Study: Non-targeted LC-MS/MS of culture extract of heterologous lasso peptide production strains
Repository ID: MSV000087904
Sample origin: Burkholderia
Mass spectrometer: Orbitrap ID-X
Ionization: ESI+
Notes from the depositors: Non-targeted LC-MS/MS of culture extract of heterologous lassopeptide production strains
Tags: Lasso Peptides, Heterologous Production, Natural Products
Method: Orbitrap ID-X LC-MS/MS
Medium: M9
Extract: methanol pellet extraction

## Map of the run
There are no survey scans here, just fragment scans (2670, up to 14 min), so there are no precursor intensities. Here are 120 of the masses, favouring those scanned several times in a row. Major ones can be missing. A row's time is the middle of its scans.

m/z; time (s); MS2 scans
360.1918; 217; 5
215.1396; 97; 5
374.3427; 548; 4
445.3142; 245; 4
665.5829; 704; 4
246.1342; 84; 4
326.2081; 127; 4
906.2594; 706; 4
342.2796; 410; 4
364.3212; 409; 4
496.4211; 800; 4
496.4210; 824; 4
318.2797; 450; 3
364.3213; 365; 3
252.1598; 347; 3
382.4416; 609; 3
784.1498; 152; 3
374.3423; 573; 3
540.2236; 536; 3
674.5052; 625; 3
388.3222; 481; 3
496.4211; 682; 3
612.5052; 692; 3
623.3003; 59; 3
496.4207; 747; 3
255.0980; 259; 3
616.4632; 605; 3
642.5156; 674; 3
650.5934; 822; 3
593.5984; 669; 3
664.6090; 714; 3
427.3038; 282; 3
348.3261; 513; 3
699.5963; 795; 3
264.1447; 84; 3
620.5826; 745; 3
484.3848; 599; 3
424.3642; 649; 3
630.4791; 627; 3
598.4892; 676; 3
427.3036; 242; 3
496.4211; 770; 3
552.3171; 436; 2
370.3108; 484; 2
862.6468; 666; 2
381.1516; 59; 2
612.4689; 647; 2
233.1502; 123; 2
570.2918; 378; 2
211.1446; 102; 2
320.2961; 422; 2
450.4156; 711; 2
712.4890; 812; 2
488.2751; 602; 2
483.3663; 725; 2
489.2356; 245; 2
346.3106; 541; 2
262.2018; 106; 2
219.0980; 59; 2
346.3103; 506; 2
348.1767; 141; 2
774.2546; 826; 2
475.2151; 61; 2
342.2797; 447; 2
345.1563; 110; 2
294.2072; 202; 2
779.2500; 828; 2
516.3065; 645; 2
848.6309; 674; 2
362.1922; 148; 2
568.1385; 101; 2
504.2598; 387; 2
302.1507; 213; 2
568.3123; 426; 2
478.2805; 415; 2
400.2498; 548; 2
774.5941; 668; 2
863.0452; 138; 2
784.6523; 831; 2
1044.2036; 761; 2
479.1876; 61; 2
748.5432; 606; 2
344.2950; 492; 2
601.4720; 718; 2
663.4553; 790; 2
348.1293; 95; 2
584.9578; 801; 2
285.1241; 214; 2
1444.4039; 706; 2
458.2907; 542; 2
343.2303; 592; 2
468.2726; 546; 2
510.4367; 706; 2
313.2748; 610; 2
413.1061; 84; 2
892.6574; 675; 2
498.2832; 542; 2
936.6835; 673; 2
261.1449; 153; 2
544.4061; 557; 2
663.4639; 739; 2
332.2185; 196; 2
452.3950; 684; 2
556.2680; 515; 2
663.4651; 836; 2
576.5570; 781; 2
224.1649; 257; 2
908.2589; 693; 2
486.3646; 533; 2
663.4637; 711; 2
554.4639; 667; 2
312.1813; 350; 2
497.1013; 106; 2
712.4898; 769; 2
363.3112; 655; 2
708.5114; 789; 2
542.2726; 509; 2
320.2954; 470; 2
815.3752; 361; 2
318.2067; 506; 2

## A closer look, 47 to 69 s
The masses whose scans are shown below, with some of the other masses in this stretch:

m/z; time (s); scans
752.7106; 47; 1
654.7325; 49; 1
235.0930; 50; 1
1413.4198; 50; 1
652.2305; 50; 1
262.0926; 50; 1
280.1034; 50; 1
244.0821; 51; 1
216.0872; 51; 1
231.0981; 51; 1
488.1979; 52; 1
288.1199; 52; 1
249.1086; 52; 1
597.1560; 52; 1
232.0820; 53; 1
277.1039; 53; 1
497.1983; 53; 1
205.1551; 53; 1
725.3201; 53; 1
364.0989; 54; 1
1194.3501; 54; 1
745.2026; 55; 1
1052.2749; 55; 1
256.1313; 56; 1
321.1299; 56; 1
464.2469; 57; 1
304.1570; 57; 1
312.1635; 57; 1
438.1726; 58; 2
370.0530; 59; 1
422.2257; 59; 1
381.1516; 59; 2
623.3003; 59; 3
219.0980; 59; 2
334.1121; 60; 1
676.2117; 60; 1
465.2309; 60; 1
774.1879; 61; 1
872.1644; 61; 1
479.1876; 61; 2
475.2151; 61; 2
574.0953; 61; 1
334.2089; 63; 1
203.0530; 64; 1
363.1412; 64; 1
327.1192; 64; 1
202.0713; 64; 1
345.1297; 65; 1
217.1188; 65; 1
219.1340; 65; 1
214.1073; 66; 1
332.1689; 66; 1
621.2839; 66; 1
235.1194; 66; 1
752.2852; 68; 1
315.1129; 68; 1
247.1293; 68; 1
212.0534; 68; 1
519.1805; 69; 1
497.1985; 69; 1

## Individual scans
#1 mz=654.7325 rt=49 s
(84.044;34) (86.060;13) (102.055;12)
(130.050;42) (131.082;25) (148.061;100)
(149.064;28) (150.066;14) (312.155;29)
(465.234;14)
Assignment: By mass alone: 148.061 C5H10NO4+, 131.082 C5H11N2O2+, 130.050 C5H8NO3+, 102.055 C4H8NO2+, 86.060 C4H8NO+, 84.044 C4H6NO+. No confident formula. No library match.

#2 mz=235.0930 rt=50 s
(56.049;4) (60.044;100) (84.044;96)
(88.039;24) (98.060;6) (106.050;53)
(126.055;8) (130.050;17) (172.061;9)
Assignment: Tentatively H-glu-ser-oh, NC(CCC(=O)O)C(=O)NC(CO)C(=O)O or a related isomer (C8H14N2O6, [M+H]+).
Assigned peaks: m/z 172.061 C7H10NO4+ | m/z 130.050 C5H8NO3+ | m/z 126.055 C6H8NO2+ | m/z 106.050 C3H8NO3+ | m/z 98.060 C5H8NO+ | m/z 88.039 C3H6NO2+ | m/z 84.044 C4H6NO+ | m/z 60.044 C2H6NO+ | m/z 56.049 C3H6N+

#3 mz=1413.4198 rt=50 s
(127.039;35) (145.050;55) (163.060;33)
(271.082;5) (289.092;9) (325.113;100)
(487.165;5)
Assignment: By mass alone: 163.060 C6H11O5+, 145.050 C6H9O4+, 127.039 C6H7O3+. No confident formula. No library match.

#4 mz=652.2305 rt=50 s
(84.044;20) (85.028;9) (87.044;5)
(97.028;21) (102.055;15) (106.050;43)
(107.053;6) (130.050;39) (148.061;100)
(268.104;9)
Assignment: By mass alone: 148.061 C5H10NO4+, 130.050 C5H8NO3+, 106.050 C3H8NO3+, 102.055 C4H8NO2+, 97.028 C5H5O2+, 87.044 C4H7O2+, 85.028 C4H5O2+, 84.044 C4H6NO+. No confident formula. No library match.

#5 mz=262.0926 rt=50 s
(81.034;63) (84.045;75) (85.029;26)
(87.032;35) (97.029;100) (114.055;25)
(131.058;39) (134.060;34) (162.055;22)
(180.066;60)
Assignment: Composition C10H16NO7+; not identified further.
Assigned peaks: m/z 180.066 C9H10NO3+ | m/z 162.055 C9H8NO2+ | m/z 134.060 C8H8NO+ | m/z 114.055 C5H8NO2+ | m/z 97.029 C5H5O2+ | m/z 85.029 C4H5O2+ | m/z 84.045 C4H6NO+ | m/z 81.034 C5H5O+
Structure candidates for C10H15NO7 [M+H]+, most likely first: O=C(O)C1CCC(=O)N1CC1(O)OCC(O)C1O (in silico), p=7% | O=C(O)CCC(C(=O)O)N1CC(O)CC1C(=O)O, p=7% | O=C(O)C1CCC(=O)N1CC1OC(O)C(O)C1O (in silico), p=3% | not listed, p=83%

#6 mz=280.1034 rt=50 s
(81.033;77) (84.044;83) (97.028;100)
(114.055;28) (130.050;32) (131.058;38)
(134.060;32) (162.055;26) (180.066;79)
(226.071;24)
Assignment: C10H18NO8+; most likely C10H17NO8 as [M+H]+. No structure assigned.
Assigned peaks: m/z 226.071 C10H12NO5+ | m/z 180.066 C9H10NO3+ | m/z 162.055 C9H8NO2+ | m/z 134.060 C8H8NO+ | m/z 130.050 C5H8NO3+ | m/z 114.055 C5H8NO2+ | m/z 97.028 C5H5O2+ | m/z 84.044 C4H6NO+ | m/z 81.033 C5H5O+
Structure candidates for C10H17NO8 [M+H]+, most likely first: O=C(O)CCC(NCC1(O)OCC(O)C1O)C(=O)O (in silico), p=7% | O=C(O)CCC(NCC(=O)C(O)C(O)CO)C(=O)O (in silico), p=4% | NC(CCC(=O)O)C(=O)OCC1OC(O)C(O)C1O, p=4% | not listed, p=85%

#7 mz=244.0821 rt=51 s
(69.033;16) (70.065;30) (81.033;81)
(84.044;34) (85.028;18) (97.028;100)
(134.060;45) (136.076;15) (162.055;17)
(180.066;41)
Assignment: Elutes with scan 6, and together they fit one molecule, C10H17NO8, as [M+H]+ there and [M+H-2H2O]+ here. The ion is then C10H14NO6+.
Assigned peaks: m/z 180.066 C9H10NO3+ | m/z 162.055 C9H8NO2+ | m/z 136.076 C8H10NO+ | m/z 134.060 C8H8NO+ | m/z 97.028 C5H5O2+ | m/z 85.028 C4H5O2+ | m/z 84.044 C4H6NO+ | m/z 81.033 C5H5O+ | m/z 70.065 C4H8N+ | m/z 69.033 C4H5O+

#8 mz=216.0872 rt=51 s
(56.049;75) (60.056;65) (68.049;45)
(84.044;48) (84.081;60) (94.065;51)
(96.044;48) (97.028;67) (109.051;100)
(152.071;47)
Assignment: C9H14NO5+; most likely C9H13NO5 as [M+H]+. No structure assigned. This scan alone may not settle the call.
Assigned peaks: m/z 152.071 C8H10NO2+ | m/z 97.028 C5H5O2+ | m/z 96.044 C5H6NO+ | m/z 94.065 C6H8N+ | m/z 84.081 C5H10N+ | m/z 84.044 C4H6NO+ | m/z 68.049 C4H6N+ | m/z 56.049 C3H6N+

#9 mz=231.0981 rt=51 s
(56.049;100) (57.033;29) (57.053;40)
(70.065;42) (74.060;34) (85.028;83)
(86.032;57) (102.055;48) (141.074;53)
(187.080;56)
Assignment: C9H15N2O5+; most likely C9H14N2O5 as [M+H]+. No structure assigned. Class: Carboxylic acids and derivatives.
Assigned peaks: m/z 102.055 C4H8NO2+ | m/z 85.028 C4H5O2+ | m/z 74.060 C3H8NO+ | m/z 70.065 C4H8N+ | m/z 57.033 C3H5O+ | m/z 56.049 C3H6N+
Structure candidates, most likely first: gamma-glutamylthreonine, CC(O)C(NC(=O)CCC(N)C(=O)O)C(=O)O as [M+H-H2O]+, p=13% | 1-(gamma-Glutamylamino)cyclopropanecarboxylic acid, NC(CCC(=O)NC1(C(=O)O)CC1)C(=O)O as [M+H]+, p=9% | CC(OC(=O)C1CCC(=O)N1)C(N)C(=O)O as [M+H]+, p=8% | not listed, p=70%

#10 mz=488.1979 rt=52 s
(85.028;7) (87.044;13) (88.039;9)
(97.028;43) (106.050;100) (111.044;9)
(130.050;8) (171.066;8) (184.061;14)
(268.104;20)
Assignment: Ion formula probably C18H34NO14+.
Assigned peaks: m/z 184.061 C8H10NO4+ | m/z 171.066 C8H11O4+ | m/z 111.044 C6H7O2+ | m/z 97.028 C5H5O2+ | m/z 87.044 C4H7O2+ | m/z 85.028 C4H5O2+

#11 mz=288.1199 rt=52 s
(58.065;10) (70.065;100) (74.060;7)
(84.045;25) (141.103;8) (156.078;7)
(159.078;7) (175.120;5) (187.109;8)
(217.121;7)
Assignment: Ion formula probably C11H18N3O6+.
Assigned peaks: m/z 84.045 C4H6NO+ | m/z 74.060 C3H8NO+ | m/z 70.065 C4H8N+ | m/z 58.065 C3H8N+

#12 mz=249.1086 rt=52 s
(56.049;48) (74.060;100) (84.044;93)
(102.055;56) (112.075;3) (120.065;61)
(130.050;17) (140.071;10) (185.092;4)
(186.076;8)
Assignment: Composition C9H17N2O6+; not identified further. Class: Carboxylic acids and derivatives.
Assigned peaks: m/z 186.076 C8H12NO4+ | m/z 185.092 C8H13N2O3+ | m/z 140.071 C7H10NO2+ | m/z 130.050 C5H8NO3+ | m/z 120.065 C4H10NO3+ | m/z 102.055 C4H8NO2+ | m/z 84.044 C4H6NO+ | m/z 74.060 C3H8NO+ | m/z 56.049 C3H6N+

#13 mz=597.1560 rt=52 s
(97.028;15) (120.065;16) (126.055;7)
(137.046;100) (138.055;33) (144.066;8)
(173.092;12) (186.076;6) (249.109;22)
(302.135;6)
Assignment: By mass alone: 173.092 C7H13N2O3+, 144.066 C6H10NO3+, 138.055 C7H8NO2+, 137.046 C5H5N4O+, 126.055 C6H8NO2+, 120.065 C4H10NO3+, 97.028 C5H5O2+. Formula candidates: C19H30N6O14P+ 0.09. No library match.

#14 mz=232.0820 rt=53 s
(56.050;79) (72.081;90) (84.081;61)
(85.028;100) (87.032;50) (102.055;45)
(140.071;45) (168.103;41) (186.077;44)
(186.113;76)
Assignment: Composition C9H14NO6+; not identified further.
Assigned peaks: m/z 186.077 C8H12NO4+ | m/z 140.071 C7H10NO2+ | m/z 102.055 C4H8NO2+ | m/z 85.028 C4H5O2+ | m/z 84.081 C5H10N+ | m/z 72.081 C4H10N+ | m/z 56.050 C3H6N+

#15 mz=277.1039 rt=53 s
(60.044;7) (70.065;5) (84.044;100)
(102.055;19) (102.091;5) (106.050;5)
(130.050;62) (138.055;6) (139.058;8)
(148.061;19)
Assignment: Tentatively Glu-glu, NC(CCC(=O)O)C(=O)NC(CCC(=O)O)C(=O)O or a related isomer (C10H16N2O7, [M+H]+).
Assigned peaks: m/z 148.061 C5H10NO4+ | m/z 138.055 C7H8NO2+ | m/z 130.050 C5H8NO3+ | m/z 106.050 C3H8NO3+ | m/z 102.091 C5H12NO+ | m/z 102.055 C4H8NO2+ | m/z 84.044 C4H6NO+ | m/z 70.065 C4H8N+ | m/z 60.044 C2H6NO+

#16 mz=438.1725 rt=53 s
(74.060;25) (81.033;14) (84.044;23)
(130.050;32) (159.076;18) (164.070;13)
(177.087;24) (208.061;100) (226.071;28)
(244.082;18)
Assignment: C16H28N3O11+; most likely C16H27N3O11 as [M+H]+. No structure assigned.
Assigned peaks: m/z 244.082 C10H14NO6+ | m/z 226.071 C10H12NO5+ | m/z 208.061 C10H10NO4+ | m/z 177.087 C6H13N2O4+ | m/z 164.070 C9H10NO2+ | m/z 159.076 C6H11N2O3+ | m/z 130.050 C5H8NO3+ | m/z 84.044 C4H6NO+ | m/z 81.033 C5H5O+ | m/z 74.060 C3H8NO+

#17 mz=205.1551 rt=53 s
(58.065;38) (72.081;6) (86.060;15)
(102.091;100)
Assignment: C9H21N2O3+; most likely C9H20N2O3 as [M+H]+. No structure assigned.
Assigned peaks: m/z 102.091 C5H12NO+ | m/z 86.060 C4H8NO+ | m/z 72.081 C4H10N+ | m/z 58.065 C3H8N+

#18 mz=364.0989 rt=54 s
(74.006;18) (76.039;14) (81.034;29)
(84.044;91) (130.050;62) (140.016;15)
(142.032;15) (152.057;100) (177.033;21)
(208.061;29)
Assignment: By mass alone: 130.050 C5H8NO3+, 84.044 C4H6NO+, 81.034 C5H5O+, 76.039 C2H6NO2+. No confident formula. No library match.

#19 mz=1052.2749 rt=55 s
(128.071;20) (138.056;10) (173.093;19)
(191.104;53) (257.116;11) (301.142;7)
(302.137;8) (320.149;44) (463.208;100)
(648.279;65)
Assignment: Tentatively CC(=O)NC1C(OP(=O)(O)OP(=O)(O)OCC2OC(n3ccc(O)nc3=O)C(O)C2O)OC(CO)C(O)C1OC(C)C(=O)NC(C)C(=O)NC(CCC(=O)NC(CCCC(N)C(=O)O)C(=O)O)C(=O)O or a related isomer (C35H55N7O26P2, [M+H]+). Class: Organooxygen compounds.
Assigned peaks: m/z 191.104 C8H11N6+ | m/z 138.056 C7H8NO2+ | m/z 128.071 C6H10NO2+
Structure candidates for C35H55N7O26P2 [M+H]+, most likely first: CC(=O)NC1C(OP(=O)(O)OP(=O)(O)OCC2OC(n3ccc(O)nc3=O)C(O)C2O)OC(CO)C(O)C1OC(C)C(=O)NC(C)C(=O)NC(CCC(=O)NC(CCCC(N)C(=O)O)C(=O)O)C(=O)O, p=40% | not listed, p=60%

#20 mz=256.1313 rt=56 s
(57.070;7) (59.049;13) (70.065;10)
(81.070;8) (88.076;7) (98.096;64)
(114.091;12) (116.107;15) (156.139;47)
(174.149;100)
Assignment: By mass alone: 174.149 C9H20NO2+, 156.139 C9H18NO+, 116.107 C6H14NO+, 114.091 C6H12NO+, 98.096 C6H12N+, 88.076 C4H10NO+, 81.070 C6H9+, 70.065 C4H8N+, 59.049 C3H7O+, 57.070 C4H9+. Formula candidates: C11H23KNO3+ 0.17. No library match.

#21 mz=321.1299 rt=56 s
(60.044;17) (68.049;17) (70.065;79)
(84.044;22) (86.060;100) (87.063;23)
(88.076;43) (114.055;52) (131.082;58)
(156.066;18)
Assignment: Ion formula probably C12H21N2O8+. Class: Carboxylic acids and derivatives.
Assigned peaks: m/z 156.066 C7H10NO3+ | m/z 131.082 C5H11N2O2+ | m/z 114.055 C5H8NO2+ | m/z 88.076 C4H10NO+ | m/z 86.060 C4H8NO+ | m/z 84.044 C4H6NO+ | m/z 70.065 C4H8N+ | m/z 68.049 C4H6N+ | m/z 60.044 C2H6NO+
Structure candidates for C12H20N2O8 [M+H]+, most likely first: Mugineic acid, O=C(O)C(O)CCNC(C(=O)O)C(O)CN1CCC1C(=O)O, p=38% | 3-epi-3-hydroxy-2'-deoxymugineic acid, O=C(O)C(O)CCNC(CCN1CC(O)C1C(=O)O)C(=O)O, p=5% | not listed, p=57%

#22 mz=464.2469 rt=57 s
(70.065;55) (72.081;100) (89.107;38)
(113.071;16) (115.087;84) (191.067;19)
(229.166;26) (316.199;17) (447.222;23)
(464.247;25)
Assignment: By mass alone: 115.087 C5H11N2O+, 113.071 C5H9N2O+, 89.107 C4H13N2+, 72.081 C4H10N+, 70.065 C4H8N+. No confident formula. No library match.

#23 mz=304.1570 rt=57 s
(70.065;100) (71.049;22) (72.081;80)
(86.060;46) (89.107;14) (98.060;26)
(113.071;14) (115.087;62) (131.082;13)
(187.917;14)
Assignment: By mass alone: 98.060 C5H8NO+, 89.107 C4H13N2+, 86.060 C4H8NO+, 72.081 C4H10N+, 71.049 C4H7O+, 70.065 C4H8N+. No confident formula. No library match.

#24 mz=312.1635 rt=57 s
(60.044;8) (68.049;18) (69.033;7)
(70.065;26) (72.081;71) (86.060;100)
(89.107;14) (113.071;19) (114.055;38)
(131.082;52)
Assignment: By mass alone: 131.082 C5H11N2O2+, 114.055 C5H8NO2+, 113.071 C5H9N2O+, 89.107 C4H13N2+, 86.060 C4H8NO+, 72.081 C4H10N+, 70.065 C4H8N+, 69.033 C4H5O+, 68.049 C4H6N+, 60.044 C2H6NO+. No confident formula. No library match.

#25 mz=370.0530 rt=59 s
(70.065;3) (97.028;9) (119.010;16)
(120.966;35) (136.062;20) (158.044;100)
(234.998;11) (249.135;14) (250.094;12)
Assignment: Putatively adenosine 5'-monophosphate (C10H14N5O7P, [M+Na]+): c1nc2c(N)ncnc2n1C1OC(COP(=O)(O)O)C(O)C1O.
Assigned peaks: m/z 158.044 C5H5N5Na+ | m/z 136.062 C5H6N5+ protonated adenine | m/z 119.010 C5H4NaO2+ | m/z 97.028 C5H5O2+

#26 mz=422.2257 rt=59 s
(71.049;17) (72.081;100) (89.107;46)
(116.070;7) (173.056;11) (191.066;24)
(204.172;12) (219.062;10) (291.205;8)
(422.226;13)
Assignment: C16H32N5O8+; most likely C16H31N5O8 as [M+H]+. No structure assigned.
Assigned peaks: m/z 422.226 precursor | m/z 219.062 C7H11N2O6+ | m/z 191.066 C6H11N2O5+ | m/z 173.056 C6H9N2O4+ | m/z 116.070 C5H10NO2+ | m/z 89.107 C4H13N2+ | m/z 72.081 C4H10N+ | m/z 71.049 C4H7O+

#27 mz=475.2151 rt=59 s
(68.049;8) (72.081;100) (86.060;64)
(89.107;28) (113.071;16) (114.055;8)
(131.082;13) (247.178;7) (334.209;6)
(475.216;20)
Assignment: Ion formula probably C18H31N6O9+.
Assigned peaks: m/z 475.216 precursor | m/z 334.209 C13H28N5O5+ | m/z 131.082 C5H11N2O2+ | m/z 114.055 C5H8NO2+ | m/z 113.071 C5H9N2O+ | m/z 89.107 C4H13N2+ | m/z 86.060 C4H8NO+ | m/z 72.081 C4H10N+ | m/z 68.049 C4H6N+

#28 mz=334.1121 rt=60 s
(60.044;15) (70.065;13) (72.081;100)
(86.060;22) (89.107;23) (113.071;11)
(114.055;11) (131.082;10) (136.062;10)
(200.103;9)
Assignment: By mass alone: 131.082 C5H11N2O2+, 114.055 C5H8NO2+, 113.071 C5H9N2O+, 89.107 C4H13N2+, 86.060 C4H8NO+, 72.081 C4H10N+, 70.065 C4H8N+, 60.044 C2H6NO+. No confident formula. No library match.

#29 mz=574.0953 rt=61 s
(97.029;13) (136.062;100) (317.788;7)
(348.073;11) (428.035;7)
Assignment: C16H26N5O14P2+; most likely C16H25N5O14P2 as [M+H]+. No structure assigned.
Assigned peaks: m/z 136.062 C5H6N5+ | m/z 97.029 C5H5O2+
Structure candidates for C16H25N5O14P2 [M+H]+, most likely first: CC1OC(OP(=O)(O)OP(=O)(O)OCC2OC(n3cnc4c(N)ncnc43)C(O)C2O)C(O)C(O)C1O, p=17% | CC(OP(=O)(OCC1OC(n2cnc3c(N)ncnc32)C(O)C1O)OP(=O)(O)O)C(O)C(O)C(O)C=O, p=4% | not listed, p=79%

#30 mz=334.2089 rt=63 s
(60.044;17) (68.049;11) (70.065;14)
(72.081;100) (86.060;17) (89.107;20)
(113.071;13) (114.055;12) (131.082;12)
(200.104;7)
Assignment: By mass alone: 131.082 C5H11N2O2+, 114.055 C5H8NO2+, 113.071 C5H9N2O+, 89.107 C4H13N2+, 86.060 C4H8NO+, 72.081 C4H10N+, 70.065 C4H8N+, 68.049 C4H6N+, 60.044 C2H6NO+. No confident formula. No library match.

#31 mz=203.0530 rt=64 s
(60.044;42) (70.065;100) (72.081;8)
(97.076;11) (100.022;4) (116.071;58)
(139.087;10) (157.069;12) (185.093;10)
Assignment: By mass alone: 60.044 C2H6NO+. No confident formula. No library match.

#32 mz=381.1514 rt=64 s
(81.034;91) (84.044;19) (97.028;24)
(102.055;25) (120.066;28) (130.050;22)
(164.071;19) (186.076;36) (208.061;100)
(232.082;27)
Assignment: By mass alone: 130.050 C5H8NO3+, 120.066 C4H10NO3+, 102.055 C4H8NO2+, 97.028 C5H5O2+, 84.044 C4H6NO+, 81.034 C5H5O+. No confident formula. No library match.

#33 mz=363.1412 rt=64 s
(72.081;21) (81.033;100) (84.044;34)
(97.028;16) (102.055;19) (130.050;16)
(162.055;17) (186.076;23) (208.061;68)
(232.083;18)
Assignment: By mass alone: 130.050 C5H8NO3+, 102.055 C4H8NO2+, 97.028 C5H5O2+, 84.044 C4H6NO+, 81.033 C5H5O+, 72.081 C4H10N+. Formula candidates: C14H23N2O9+ 0.47. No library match.

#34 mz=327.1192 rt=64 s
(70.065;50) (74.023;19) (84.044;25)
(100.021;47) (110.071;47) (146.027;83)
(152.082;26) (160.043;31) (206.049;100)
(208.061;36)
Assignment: By mass alone: 110.071 C5H8N3+, 84.044 C4H6NO+, 74.023 C2H4NO2+, 70.065 C4H8N+. No confident formula. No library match.

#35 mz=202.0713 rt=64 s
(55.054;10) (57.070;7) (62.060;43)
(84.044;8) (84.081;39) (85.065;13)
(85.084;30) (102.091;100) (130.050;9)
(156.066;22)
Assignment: Composition C8H12NO5+; not identified further.
Assigned peaks: m/z 156.066 C7H10NO3+ | m/z 130.050 C5H8NO3+ | m/z 102.091 C5H12NO+ | m/z 85.065 C5H9O+ | m/z 84.081 C5H10N+ | m/z 84.044 C4H6NO+ | m/z 62.060 C2H8NO+ | m/z 57.070 C4H9+ | m/z 55.054 C4H7+

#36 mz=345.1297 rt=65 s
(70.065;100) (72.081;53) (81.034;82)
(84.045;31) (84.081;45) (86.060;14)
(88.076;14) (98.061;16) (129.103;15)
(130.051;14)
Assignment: Tentatively Acetaminophen glucuronide, CC(=O)Nc1ccc(OC2OC(C(=O)O)C(O)C(O)C2O)cc1 or a related isomer (C14H17NO8, [M+NH4]+). The call may need more than this one scan.
Assigned peaks: m/z 130.051 C5H8NO3+ | m/z 129.103 C6H13N2O+ | m/z 98.061 C5H8NO+ | m/z 88.076 C4H10NO+ | m/z 86.060 C4H8NO+ | m/z 84.081 C5H10N+ | m/z 84.045 C4H6NO+ | m/z 81.034 C5H5O+ | m/z 72.081 C4H10N+ | m/z 70.065 C4H8N+

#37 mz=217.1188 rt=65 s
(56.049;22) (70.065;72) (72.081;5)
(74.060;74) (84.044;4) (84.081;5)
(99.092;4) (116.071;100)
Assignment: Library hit: H-thr-pro-oh; C9H16N2O4; [M+H]+; CC(O)C(N)C(=O)N1CCCC1C(=O)O.
Assigned peaks: m/z 116.071 C5H10NO2+ | m/z 84.081 C5H10N+ | m/z 84.044 C4H6NO+ | m/z 74.060 C3H8NO+ | m/z 72.081 C4H10N+ | m/z 70.065 C4H8N+ pyrrolinium (proline/pyrrolidine immonium) | m/z 56.049 C3H6N+

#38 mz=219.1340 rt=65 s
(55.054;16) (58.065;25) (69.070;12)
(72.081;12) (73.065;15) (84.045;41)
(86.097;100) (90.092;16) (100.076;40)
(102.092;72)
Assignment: C9H19N2O4+; most likely C9H18N2O4 as [M+H]+. No structure assigned.
Assigned peaks: m/z 102.092 C5H12NO+ | m/z 100.076 C5H10NO+ | m/z 90.092 C4H12NO+ | m/z 86.097 C5H12N+ | m/z 84.045 C4H6NO+ | m/z 73.065 C4H9O+ | m/z 72.081 C4H10N+ | m/z 69.070 C5H9+ | m/z 58.065 C3H8N+ | m/z 55.054 C4H7+

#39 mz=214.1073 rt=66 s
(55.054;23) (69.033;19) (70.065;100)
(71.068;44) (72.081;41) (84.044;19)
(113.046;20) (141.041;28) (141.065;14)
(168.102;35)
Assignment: C10H16NO4+; most likely C10H15NO4 as [M+H]+. No structure assigned.
Assigned peaks: m/z 168.102 C9H14NO2+ | m/z 84.044 C4H6NO+ | m/z 72.081 C4H10N+ | m/z 70.065 C4H8N+ | m/z 69.033 C4H5O+ | m/z 55.054 C4H7+

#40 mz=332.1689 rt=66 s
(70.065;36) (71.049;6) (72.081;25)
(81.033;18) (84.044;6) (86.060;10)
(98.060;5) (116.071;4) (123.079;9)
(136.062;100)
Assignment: By mass alone: 136.062 C5H6N5+, 98.060 C5H8NO+, 86.060 C4H8NO+, 84.044 C4H6NO+, 81.033 C5H5O+, 72.081 C4H10N+, 71.049 C4H7O+, 70.065 C4H8N+. No confident formula. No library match.

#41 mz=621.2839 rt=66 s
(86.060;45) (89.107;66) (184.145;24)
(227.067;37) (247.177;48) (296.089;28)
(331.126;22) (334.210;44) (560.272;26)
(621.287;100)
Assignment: By mass alone: 89.107 C4H13N2+, 86.060 C4H8NO+. No confident formula. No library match.

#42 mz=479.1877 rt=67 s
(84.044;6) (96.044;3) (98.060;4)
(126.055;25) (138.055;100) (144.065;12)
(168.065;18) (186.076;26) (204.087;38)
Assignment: [M+H-H2O]+ of C19H32N2O13; probably (NAG)(NAM)-None, CC(=O)NC1C(OC2C(CO)OC(O)C(NC(C)=O)C2OC(C)C(=O)O)OC(CO)C(O)C1O or a near isomer.
Assigned peaks: m/z 204.087 C8H14NO5+ | m/z 186.076 C8H12NO4+ | m/z 168.065 C8H10NO3+ | m/z 144.065 C6H10NO3+ | m/z 138.055 C7H8NO2+ | m/z 126.055 C6H8NO2+ | m/z 84.044 C4H6NO+
Structure candidates, most likely first: (NAG)(NAM)-None, CC(=O)NC1C(OC2C(CO)OC(O)C(NC(C)=O)C2OC(C)C(=O)O)OC(CO)C(O)C1O as [M+H-H2O]+, p=48% | (NAG)(anNAM)-None, CC(=O)NC1C(OC2C3COC(O3)C(NC(C)=O)C2OC(C)C(=O)O)OC(CO)C(O)C1O as [M+H]+, p=7% | beta-MurNAc-(1->4)-GlcpNAc, CC(=O)NC1C(O)OC(CO)C(OC2OC(CO)C(O)C(OC(C)C(=O)O)C2NC(C)=O)C1O as [M+H-H2O]+, p=7% | CC(=O)NC1C(OC(=O)C(C)OC2C(O)C(CO)OC(O)C2NC(C)=O)OC(CO)C(O)C1O as [M+H-H2O]+, p=3% | not listed, p=35%

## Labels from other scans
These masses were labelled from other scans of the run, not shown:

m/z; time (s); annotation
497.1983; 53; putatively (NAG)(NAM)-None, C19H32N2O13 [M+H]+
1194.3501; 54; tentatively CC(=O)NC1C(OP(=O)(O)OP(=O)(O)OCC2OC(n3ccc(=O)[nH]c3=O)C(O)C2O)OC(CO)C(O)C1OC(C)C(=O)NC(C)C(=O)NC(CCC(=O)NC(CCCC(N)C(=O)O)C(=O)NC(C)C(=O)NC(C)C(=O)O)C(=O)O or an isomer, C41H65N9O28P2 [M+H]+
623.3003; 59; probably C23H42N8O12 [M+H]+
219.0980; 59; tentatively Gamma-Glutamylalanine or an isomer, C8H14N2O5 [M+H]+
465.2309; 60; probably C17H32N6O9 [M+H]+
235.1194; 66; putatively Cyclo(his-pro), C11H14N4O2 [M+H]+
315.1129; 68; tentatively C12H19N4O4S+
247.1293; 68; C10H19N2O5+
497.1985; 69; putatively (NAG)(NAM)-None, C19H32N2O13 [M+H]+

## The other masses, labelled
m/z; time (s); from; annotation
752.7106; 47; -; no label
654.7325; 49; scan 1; no label
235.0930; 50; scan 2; tentatively H-glu-ser-oh or an isomer, C8H14N2O6 [M+H]+
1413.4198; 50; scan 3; no label
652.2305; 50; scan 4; no label
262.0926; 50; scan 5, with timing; probably [M+H-H2O]+ of the molecule that gives 280.1034 (C10H17NO8)
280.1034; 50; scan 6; probably C10H17NO8 [M+H]+
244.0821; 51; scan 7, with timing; probably [M+H-2H2O]+ of the molecule that gives 280.1034 (C10H17NO8)
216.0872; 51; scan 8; probably C9H13NO5 [M+H]+
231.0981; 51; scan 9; probably C9H14N2O5 [M+H]+
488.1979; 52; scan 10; tentatively C18H34NO14+
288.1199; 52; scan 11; tentatively C11H18N3O6+
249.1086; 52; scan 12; C9H17N2O6+
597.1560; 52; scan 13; no label
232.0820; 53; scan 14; C9H14NO6+
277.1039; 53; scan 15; tentatively Glu-glu or an isomer, C10H16N2O7 [M+H]+
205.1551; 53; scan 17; probably C9H20N2O3 [M+H]+
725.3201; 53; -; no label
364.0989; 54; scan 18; no label
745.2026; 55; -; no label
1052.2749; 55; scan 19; tentatively CC(=O)NC1C(OP(=O)(O)OP(=O)(O)OCC2OC(n3ccc(O)nc3=O)C(O)C2O)OC(CO)C(O)C1OC(C)C(=O)NC(C)C(=O)NC(CCC(=O)NC(CCCC(N)C(=O)O)C(=O)O)C(=O)O or an isomer, C35H55N7O26P2 [M+H]+
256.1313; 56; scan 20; no label
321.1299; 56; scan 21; tentatively C12H21N2O8+
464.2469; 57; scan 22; no label
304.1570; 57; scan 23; no label
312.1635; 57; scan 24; no label
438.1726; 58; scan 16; probably C16H27N3O11 [M+H]+
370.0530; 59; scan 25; putatively adenosine 5'-monophosphate, C10H14N5O7P [M+Na]+
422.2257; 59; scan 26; probably C16H31N5O8 [M+H]+
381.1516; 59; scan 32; no label
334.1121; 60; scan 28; no label
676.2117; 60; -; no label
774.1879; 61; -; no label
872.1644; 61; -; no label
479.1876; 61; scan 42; likely (NAG)(NAM)-None or an isomer, C19H32N2O13 [M+H-H2O]+
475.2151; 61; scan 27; tentatively C18H31N6O9+
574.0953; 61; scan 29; probably C16H25N5O14P2 [M+H]+
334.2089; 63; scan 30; no label
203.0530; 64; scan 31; no label
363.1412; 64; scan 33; no label
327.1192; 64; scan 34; no label
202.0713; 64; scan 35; C8H12NO5+
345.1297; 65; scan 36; tentatively Acetaminophen glucuronide or an isomer, C14H17NO8 [M+NH4]+
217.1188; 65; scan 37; putatively H-thr-pro-oh, C9H16N2O4 [M+H]+
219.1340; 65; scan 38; probably C9H18N2O4 [M+H]+
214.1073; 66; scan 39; probably C10H15NO4 [M+H]+
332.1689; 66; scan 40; no label
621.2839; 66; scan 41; no label
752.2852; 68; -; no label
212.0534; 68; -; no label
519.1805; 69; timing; probably [M+Na]+ of the molecule that gives 497.1985 (putatively (NAG)(NAM)-None)

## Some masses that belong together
- At 50 s, 3 masses probably come from one molecule, C10H17NO8: 280.1034 [M+H]+, 262.0926 [M+H-H2O]+ and 244.0821 [M+H-2H2O]+.
- At 69 s, 2 masses probably come from one molecule, putatively (NAG)(NAM)-None (C19H32N2O13): 497.1985 [M+H]+ and 519.1805 [M+Na]+.